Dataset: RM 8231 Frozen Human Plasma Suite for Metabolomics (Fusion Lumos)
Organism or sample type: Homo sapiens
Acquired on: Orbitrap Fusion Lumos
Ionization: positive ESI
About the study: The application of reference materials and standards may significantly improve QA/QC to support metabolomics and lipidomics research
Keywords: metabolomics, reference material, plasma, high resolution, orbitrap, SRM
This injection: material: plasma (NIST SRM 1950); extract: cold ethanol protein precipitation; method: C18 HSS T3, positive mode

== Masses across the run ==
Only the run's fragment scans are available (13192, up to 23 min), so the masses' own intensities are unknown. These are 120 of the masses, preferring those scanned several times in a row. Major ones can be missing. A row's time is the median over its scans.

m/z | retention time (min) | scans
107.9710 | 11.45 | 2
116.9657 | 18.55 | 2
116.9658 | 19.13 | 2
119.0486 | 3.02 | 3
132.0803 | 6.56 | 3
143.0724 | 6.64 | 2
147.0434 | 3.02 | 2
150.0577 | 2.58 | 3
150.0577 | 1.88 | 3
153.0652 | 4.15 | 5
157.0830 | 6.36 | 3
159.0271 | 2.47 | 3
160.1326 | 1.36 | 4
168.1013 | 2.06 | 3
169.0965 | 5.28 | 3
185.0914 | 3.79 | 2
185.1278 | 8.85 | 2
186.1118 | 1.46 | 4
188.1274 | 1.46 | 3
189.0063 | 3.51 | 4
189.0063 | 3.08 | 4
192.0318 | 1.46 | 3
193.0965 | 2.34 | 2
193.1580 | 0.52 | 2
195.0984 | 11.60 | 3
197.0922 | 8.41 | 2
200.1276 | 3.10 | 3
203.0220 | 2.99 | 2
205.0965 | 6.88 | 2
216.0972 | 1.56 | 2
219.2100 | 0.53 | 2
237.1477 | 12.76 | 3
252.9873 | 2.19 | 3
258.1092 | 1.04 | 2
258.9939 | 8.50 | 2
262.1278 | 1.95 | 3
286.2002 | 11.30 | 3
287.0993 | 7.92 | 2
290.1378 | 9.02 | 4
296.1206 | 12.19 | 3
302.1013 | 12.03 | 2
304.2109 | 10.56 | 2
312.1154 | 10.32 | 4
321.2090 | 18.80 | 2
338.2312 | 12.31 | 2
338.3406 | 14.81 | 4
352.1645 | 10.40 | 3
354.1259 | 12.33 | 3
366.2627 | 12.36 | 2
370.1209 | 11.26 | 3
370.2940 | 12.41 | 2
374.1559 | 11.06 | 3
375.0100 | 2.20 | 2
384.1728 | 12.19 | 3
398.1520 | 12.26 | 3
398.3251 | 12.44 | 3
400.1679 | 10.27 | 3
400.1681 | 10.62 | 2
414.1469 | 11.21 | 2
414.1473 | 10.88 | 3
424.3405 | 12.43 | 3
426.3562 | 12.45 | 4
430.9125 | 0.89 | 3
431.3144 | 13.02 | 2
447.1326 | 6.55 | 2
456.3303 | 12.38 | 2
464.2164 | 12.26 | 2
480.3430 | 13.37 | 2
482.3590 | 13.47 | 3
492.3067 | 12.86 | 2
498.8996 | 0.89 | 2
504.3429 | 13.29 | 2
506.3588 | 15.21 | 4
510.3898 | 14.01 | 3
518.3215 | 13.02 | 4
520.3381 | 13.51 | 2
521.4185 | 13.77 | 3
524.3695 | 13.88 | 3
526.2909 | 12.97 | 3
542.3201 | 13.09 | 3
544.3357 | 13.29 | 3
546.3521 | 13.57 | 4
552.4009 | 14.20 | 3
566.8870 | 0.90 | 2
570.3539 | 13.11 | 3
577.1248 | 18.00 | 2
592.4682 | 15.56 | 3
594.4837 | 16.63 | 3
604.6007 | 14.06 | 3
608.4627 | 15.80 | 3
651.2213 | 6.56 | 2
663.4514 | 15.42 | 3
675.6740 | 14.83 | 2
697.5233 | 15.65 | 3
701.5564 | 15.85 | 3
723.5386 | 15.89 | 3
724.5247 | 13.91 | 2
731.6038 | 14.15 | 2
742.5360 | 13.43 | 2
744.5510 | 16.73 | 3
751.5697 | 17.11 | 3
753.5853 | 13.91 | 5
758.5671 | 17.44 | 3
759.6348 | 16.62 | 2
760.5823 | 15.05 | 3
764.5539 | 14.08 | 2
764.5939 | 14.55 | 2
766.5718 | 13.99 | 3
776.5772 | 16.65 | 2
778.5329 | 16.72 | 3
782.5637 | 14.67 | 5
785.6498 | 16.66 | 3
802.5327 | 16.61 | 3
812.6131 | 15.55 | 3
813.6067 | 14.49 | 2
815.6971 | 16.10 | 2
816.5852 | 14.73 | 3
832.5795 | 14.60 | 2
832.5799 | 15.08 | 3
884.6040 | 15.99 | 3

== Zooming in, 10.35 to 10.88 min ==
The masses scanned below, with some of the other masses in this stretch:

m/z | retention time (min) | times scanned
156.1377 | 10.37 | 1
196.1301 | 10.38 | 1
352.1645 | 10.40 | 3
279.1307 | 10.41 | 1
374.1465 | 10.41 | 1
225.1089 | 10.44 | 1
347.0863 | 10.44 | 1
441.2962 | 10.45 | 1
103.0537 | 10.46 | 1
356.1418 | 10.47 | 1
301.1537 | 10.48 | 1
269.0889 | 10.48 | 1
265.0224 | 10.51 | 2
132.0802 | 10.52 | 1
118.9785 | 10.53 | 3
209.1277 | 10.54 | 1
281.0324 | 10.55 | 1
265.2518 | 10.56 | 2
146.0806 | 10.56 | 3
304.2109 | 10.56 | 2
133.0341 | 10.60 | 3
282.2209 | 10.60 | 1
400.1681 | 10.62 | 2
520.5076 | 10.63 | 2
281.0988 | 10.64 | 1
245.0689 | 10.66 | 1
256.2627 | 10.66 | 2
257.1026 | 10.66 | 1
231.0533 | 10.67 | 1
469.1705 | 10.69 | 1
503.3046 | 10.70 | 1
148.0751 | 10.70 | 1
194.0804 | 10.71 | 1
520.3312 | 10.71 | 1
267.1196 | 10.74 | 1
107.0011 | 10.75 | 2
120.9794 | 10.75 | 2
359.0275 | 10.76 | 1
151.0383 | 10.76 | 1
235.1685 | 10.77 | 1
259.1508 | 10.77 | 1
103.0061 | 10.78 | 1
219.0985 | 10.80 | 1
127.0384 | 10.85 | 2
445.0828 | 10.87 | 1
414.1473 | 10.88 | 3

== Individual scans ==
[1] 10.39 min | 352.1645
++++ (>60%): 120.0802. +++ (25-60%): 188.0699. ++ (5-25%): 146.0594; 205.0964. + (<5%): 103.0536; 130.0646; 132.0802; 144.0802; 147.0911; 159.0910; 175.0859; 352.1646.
[M+H]+ of H-phe-trp-oh (C20H21N3O3); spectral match. NC(Cc1ccccc1)C(=O)NC(Cc1c[nH]c2ccccc12)C(=O)O.
Peaks: 103.0536: C8H7+; 120.0802: C8H10N+ phenylalanine immonium; 130.0646: C9H8N+ indolylmethyl (quinolinium); 146.0594: C9H8NO+; 159.0910: C10H11N2+ tryptophan immonium; 175.0859: C10H11N2O+; 188.0699: C11H10NO2+; 205.0964: C11H13N2O2+; 352.1646: precursor

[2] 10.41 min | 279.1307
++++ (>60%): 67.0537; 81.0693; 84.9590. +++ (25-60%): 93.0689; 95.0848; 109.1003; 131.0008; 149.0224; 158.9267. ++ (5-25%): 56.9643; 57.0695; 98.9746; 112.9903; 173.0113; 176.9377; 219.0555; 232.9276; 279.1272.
Ion formula probably C12H20N2NaO4+. Another ion of the same compound would help confirm this.
Peaks: 57.0695: C4H9+; 67.0537: C5H7+; 81.0693: C6H9+; 93.0689: C7H9+; 95.0848: C7H11+; 109.1003: C8H13+; 149.0224: C8H5O3+; 279.1272: precursor

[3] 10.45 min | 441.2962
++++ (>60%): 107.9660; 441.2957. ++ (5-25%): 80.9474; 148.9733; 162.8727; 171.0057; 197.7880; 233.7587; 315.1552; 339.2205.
Ion formula probably C26H42NaO4+. Much of the strong signal is not assigned to this ion.

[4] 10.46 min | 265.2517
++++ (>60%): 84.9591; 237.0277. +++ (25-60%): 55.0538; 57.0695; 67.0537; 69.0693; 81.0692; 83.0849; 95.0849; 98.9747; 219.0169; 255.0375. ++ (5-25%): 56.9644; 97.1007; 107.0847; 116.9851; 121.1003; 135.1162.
Ion formula C18H33O+; adduct and structure open. Much of the strong signal is not assigned to this ion.

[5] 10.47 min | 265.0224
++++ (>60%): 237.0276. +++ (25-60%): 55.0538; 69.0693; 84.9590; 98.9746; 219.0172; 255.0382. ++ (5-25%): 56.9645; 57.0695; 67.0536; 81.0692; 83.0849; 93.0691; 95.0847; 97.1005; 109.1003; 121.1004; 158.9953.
Mass differences fit CO to 237.0276, CH2O2 to 219.0172, C6H12O6 to 84.9590. Low-mass fragments fit 57.0695 C4H9+, 55.0538 C4H7+.

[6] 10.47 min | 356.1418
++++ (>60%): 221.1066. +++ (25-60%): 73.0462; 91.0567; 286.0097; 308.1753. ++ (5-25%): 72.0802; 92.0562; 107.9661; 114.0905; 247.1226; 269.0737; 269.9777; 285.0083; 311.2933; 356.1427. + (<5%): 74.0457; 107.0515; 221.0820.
C19H22N3O2S+; most likely C19H21N3O2S as [M+H]+. No structure assigned.
Peaks: 72.0802: C4H10N+; 91.0567: C4H11S+; 107.0515: C4H11OS+; 114.0905: C6H12NO+; 221.1066: C15H13N2+; 356.1427: precursor
Possible structures for C19H21N3O2S [M+H]+ (probability): O=S1c2ccccc2N=C(N2CCN(CCO)CC2)c2ccccc21 (in silico) 22%; not listed 78%

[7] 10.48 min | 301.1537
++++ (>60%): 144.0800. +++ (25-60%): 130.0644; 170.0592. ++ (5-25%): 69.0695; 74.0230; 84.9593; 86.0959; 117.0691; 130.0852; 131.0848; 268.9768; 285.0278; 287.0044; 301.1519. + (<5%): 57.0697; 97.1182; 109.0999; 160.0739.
Ion formula C17H21N2O3+; adduct and structure open.
Peaks: 57.0697: C4H9+; 69.0695: C5H9+; 74.0230: C2H4NO2+; 86.0959: C5H12N+; 109.0999: C8H13+; 117.0691: C9H9+; 130.0644: C9H8N+; 130.0852: C6H12NO2+; 131.0848: C10H11+; 144.0800: C10H10N+; 160.0739: C10H10NO+; 170.0592: C11H8NO+; 301.1519: precursor

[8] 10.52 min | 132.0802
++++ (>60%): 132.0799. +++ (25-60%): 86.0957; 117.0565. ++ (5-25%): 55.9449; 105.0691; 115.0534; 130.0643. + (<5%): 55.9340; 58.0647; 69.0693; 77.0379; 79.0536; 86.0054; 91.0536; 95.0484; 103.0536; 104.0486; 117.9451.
Ion formula C9H10N+; adduct and structure open.
Peaks: 79.0536: C6H7+ (loss of C3H3N); 91.0536: C7H7+ (loss of C2H3N); 103.0536: C8H7+ (loss of CH3N); 105.0691: C8H9+ (loss of HCN); 115.0534: C9H7+ (loss of NH3); 117.0565: C8H7N+•; 132.0799: precursor

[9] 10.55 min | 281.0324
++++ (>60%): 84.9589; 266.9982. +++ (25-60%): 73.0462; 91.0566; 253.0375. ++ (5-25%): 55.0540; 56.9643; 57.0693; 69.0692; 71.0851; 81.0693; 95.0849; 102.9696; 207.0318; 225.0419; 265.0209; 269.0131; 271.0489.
Reads as calcium adduct ion (CaC11H13O6+).

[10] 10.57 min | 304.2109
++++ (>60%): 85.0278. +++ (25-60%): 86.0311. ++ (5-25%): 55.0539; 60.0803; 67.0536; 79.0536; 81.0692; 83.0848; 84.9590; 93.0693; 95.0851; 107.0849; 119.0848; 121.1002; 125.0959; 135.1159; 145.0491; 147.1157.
[M+H]+ of CAR 8:0;O, C15H29NO5 (rule-based lipid annotation).
Peaks: 55.0539: C4H7+; 60.0803: C3H10N+; 67.0536: C5H7+; 79.0536: C6H7+; 81.0692: C6H9+; 83.0848: C6H11+; 85.0278: C4H5O2+; 93.0693: C7H9+; 95.0851: C7H11+; 107.0849: C8H11+; 119.0848: C9H11+; 121.1002: C9H13+; 125.0959: C8H13O+; 135.1159: C10H15+; 145.0491: C6H9O4+; 147.1157: C11H15+

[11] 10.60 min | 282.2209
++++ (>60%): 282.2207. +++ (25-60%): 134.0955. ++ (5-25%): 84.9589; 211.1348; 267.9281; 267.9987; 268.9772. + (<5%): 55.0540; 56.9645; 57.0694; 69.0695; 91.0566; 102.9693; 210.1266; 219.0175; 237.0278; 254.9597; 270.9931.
Ion formula C20H28N+; adduct and structure open.

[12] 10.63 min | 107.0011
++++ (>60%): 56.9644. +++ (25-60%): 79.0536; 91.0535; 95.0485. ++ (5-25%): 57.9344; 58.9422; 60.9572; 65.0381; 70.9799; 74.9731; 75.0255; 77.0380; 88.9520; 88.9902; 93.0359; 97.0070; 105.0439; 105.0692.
Mass differences fit 2 H2O to 70.9799.

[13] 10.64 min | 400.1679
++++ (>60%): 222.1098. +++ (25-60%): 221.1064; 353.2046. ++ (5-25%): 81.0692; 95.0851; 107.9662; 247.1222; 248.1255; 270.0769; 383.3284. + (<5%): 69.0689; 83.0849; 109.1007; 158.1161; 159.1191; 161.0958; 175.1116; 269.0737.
Ion formula probably C21H26N3O3S+. Much of the strong signal is not assigned to this ion.

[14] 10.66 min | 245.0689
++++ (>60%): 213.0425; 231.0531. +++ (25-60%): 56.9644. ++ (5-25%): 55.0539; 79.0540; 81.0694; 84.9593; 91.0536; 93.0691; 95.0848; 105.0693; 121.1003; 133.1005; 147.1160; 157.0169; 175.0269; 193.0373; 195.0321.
Mass differences fit CH4O to 213.0425. Low-mass fragments fit 105.0693 C8H9+, 95.0848 C7H11+, 93.0691 C7H9+, 91.0536 C7H7+, 81.0694 C6H9+, 79.0540 C6H7+, 55.0539 C4H7+.

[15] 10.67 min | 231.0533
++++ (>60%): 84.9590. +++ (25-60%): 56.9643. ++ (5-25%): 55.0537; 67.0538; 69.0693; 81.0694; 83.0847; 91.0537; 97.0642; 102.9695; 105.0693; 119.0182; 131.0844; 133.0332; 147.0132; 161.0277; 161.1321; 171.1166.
Low-mass fragments fit 97.0642 C6H9O+, 91.0537 C7H7+, 83.0847 C6H11+, 81.0694 C6H9+, 69.0693 C5H9+, 67.0538 C5H7+, 55.0537 C4H7+.

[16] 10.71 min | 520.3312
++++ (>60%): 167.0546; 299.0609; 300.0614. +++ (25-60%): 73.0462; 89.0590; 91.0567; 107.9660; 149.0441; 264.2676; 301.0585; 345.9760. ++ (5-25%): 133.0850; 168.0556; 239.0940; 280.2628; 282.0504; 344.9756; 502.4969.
Ion formula C22H50NO12+; adduct and structure open. A better scan would help confirm this. Much of the strong signal is not assigned to this ion.

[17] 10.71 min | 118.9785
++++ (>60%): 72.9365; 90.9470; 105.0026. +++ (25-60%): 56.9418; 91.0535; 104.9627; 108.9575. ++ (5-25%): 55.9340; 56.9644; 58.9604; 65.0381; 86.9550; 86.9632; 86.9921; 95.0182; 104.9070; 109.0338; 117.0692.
Reads as inorganic or metal-containing ion.

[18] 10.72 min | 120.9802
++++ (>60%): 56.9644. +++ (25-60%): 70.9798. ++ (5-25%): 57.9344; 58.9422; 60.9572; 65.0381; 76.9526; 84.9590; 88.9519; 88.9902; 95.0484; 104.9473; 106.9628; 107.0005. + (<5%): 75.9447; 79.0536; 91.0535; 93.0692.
Reads as inorganic or metal-containing ion.

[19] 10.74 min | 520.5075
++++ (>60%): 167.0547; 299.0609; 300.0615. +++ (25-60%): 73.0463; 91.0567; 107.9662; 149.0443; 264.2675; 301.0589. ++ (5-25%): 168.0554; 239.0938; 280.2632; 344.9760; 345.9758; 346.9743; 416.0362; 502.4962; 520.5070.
Cer 18:1;O2/16:0, C34H67NO3, [M+H-H2O]+; ceramide by its class-specific fragments.
Peaks: 264.2675: C18H34N+; 502.4962: C34H64NO+ (loss of H2O); 520.5070: precursor

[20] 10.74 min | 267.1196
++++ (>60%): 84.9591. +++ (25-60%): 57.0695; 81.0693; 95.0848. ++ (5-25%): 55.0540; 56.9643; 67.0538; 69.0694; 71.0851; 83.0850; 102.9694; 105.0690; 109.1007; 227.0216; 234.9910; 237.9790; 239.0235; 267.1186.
Ion formula probably C12H20NaO5+. Another ion of the same compound would help confirm this.
Peaks: 55.0540: C4H7+; 57.0695: C4H9+; 67.0538: C5H7+; 69.0694: C5H9+; 71.0851: C5H11+; 81.0693: C6H9+; 83.0850: C6H11+; 95.0848: C7H11+; 105.0690: C8H9+; 109.1007: C8H13+; 267.1186: precursor

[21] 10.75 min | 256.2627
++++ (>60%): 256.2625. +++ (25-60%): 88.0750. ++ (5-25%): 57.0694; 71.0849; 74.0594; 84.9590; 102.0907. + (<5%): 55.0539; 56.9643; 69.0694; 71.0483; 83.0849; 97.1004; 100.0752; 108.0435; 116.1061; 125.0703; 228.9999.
Likely Palmitamide, CCCCCCCCCCCCCCCC(N)=O or a close isomer (C16H33NO, [M+H]+). Likely class: Fatty Acyls.
Peaks: 55.0539: C4H7+; 57.0694: C4H9+; 69.0694: C5H9+; 71.0483: C4H7O+; 71.0849: C5H11+; 74.0594: C3H8NO+; 83.0849: C6H11+; 88.0750: C4H10NO+; 97.1004: C7H13+; 100.0752: C5H10NO+; 102.0907: C5H12NO+; 116.1061: C6H14NO+; 256.2625: precursor
Possible structures for C16H33NO [M+H]+ (probability): Palmitamide, CCCCCCCCCCCCCCCC(N)=O 44%; not listed 56%

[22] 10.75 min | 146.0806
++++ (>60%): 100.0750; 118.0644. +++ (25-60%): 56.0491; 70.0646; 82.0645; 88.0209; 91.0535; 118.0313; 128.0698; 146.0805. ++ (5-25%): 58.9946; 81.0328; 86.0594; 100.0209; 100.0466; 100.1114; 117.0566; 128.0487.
Ion formula probably C6H12NO3+.

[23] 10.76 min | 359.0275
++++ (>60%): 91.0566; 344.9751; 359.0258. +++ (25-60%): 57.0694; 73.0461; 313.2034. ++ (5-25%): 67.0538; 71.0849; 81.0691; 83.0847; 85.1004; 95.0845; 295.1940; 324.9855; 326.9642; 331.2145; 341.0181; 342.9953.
Low-mass fragments fit 95.0845 C7H11+, 85.1004 C6H13+, 83.0847 C6H11+, 81.0691 C6H9+, 71.0849 C5H11+, 67.0538 C5H7+, 57.0694 C4H9+.

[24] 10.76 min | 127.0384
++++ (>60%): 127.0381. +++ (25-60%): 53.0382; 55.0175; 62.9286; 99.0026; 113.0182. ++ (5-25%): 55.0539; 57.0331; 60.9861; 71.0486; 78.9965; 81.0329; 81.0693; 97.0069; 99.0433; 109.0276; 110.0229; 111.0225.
Ion formula probably C6H7O3+.

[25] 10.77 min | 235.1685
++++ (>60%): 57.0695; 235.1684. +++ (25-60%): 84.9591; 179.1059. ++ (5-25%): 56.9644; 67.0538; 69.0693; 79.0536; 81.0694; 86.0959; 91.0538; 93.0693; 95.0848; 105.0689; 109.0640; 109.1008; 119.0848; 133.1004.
Tentatively 3,5-Ditert-butyl-4-hydroxybenzaldehyde, CC(C)(C)c1cc(C=O)cc(C(C)(C)C)c1O or a related isomer (C15H22O2, [M+H]+).
Peaks: 57.0695: C4H9+; 67.0538: C5H7+; 69.0693: C5H9+; 79.0536: C6H7+; 81.0694: C6H9+; 91.0538: C7H7+; 93.0693: C7H9+; 95.0848: C7H11+; 105.0689: C8H9+; 109.0640: C7H9O+; 109.1008: C8H13+; 119.0848: C9H11+; 133.1004: C10H13+; 179.1059: C11H15O2+ (loss of C4H8); 235.1684: precursor
Possible structures for C15H22O2 [M+H]+ (probability): 3,5-Ditert-butyl-4-hydroxybenzaldehyde, CC(C)(C)c1cc(C=O)cc(C(C)(C)C)c1O 18%; 3,5-Di-tert-butylsalicylaldehyde, CC(C)(C)c1cc(C=O)c(O)c(C(C)(C)C)c1 12%; not listed 70%

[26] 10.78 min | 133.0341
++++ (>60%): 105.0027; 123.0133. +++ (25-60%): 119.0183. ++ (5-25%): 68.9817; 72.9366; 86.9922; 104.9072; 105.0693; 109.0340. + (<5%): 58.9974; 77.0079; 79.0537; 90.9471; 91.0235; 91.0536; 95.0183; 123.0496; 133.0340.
Reads as magnesium adduct ion (MgC3H9O4+).

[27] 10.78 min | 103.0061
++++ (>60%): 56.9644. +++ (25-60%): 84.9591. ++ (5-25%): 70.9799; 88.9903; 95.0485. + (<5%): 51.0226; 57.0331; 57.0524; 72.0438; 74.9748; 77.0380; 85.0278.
Reads as inorganic or metal-containing ion.

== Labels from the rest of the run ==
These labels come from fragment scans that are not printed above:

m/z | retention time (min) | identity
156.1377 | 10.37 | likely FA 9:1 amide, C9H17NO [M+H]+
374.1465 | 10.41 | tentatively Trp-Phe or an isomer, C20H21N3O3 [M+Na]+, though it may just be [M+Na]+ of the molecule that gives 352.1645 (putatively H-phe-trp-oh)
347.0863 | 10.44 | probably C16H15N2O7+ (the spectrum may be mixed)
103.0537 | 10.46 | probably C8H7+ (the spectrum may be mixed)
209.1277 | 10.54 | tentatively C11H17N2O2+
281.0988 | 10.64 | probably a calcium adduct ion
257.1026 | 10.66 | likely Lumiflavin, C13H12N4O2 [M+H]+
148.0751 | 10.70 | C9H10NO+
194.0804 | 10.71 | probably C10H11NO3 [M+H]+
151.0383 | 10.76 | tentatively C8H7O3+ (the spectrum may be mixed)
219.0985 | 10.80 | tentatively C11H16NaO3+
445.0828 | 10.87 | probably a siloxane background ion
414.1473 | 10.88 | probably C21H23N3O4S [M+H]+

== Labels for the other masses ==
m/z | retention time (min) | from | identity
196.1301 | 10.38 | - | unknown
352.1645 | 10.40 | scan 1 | putatively H-phe-trp-oh, C20H21N3O3 [M+H]+
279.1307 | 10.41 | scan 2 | tentatively C12H20N2NaO4+
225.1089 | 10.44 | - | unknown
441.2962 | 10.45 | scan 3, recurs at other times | tentatively C26H42NaO4+ (the spectrum may be mixed) (perhaps background, or a peak's tail)
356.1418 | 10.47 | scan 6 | probably C19H21N3O2S [M+H]+
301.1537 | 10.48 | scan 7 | C17H21N2O3+
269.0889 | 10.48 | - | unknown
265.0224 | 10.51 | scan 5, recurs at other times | unknown (perhaps background, or a peak's tail)
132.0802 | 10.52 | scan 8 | C9H10N+
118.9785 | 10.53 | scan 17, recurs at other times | probably an inorganic or metal-containing ion (perhaps background, or a peak's tail)
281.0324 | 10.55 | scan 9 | probably a calcium adduct ion
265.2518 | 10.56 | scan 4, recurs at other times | probably C18H33O+ (the spectrum may be mixed) (perhaps background, or a peak's tail)
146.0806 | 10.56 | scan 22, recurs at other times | tentatively C6H12NO3+ (perhaps background, or a peak's tail)
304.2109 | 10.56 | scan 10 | CAR 8:0;O, C15H29NO5 [M+H]+
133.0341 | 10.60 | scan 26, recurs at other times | probably a magnesium adduct ion (perhaps background, or a peak's tail)
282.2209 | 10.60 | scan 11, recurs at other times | probably C20H28N+ (perhaps background, or a peak's tail)
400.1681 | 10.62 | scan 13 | tentatively C21H26N3O3S+ (the spectrum may be mixed)
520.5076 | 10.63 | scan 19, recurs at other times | Cer 18:1;O2/16:0, C34H67NO3 [M+H-H2O]+ (perhaps background, or a peak's tail)
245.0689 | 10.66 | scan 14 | unknown
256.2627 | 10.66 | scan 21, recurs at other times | likely Palmitamide or an isomer, C16H33NO [M+H]+, usually a lab contaminant (perhaps background, or a peak's tail)
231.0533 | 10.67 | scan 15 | unknown
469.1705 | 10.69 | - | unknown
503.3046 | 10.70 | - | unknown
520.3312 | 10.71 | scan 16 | probably C22H50NO12+ (the spectrum may be mixed)
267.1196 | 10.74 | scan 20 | tentatively C12H20NaO5+
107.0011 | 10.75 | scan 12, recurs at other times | unknown (perhaps background, or a peak's tail)
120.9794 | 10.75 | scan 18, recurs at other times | probably an inorganic or metal-containing ion (perhaps background, or a peak's tail)
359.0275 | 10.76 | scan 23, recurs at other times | unknown (perhaps background, or a peak's tail)
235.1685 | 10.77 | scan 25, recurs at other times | tentatively 3,5-Ditert-butyl-4-hydroxybenzaldehyde or an isomer, C15H22O2 [M+H]+, usually a lab contaminant (perhaps background, or a peak's tail)
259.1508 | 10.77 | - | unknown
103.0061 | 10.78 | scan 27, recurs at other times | probably an inorganic or metal-containing ion (perhaps background, or a peak's tail)
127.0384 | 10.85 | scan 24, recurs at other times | tentatively C6H7O3+ (perhaps background, or a peak's tail)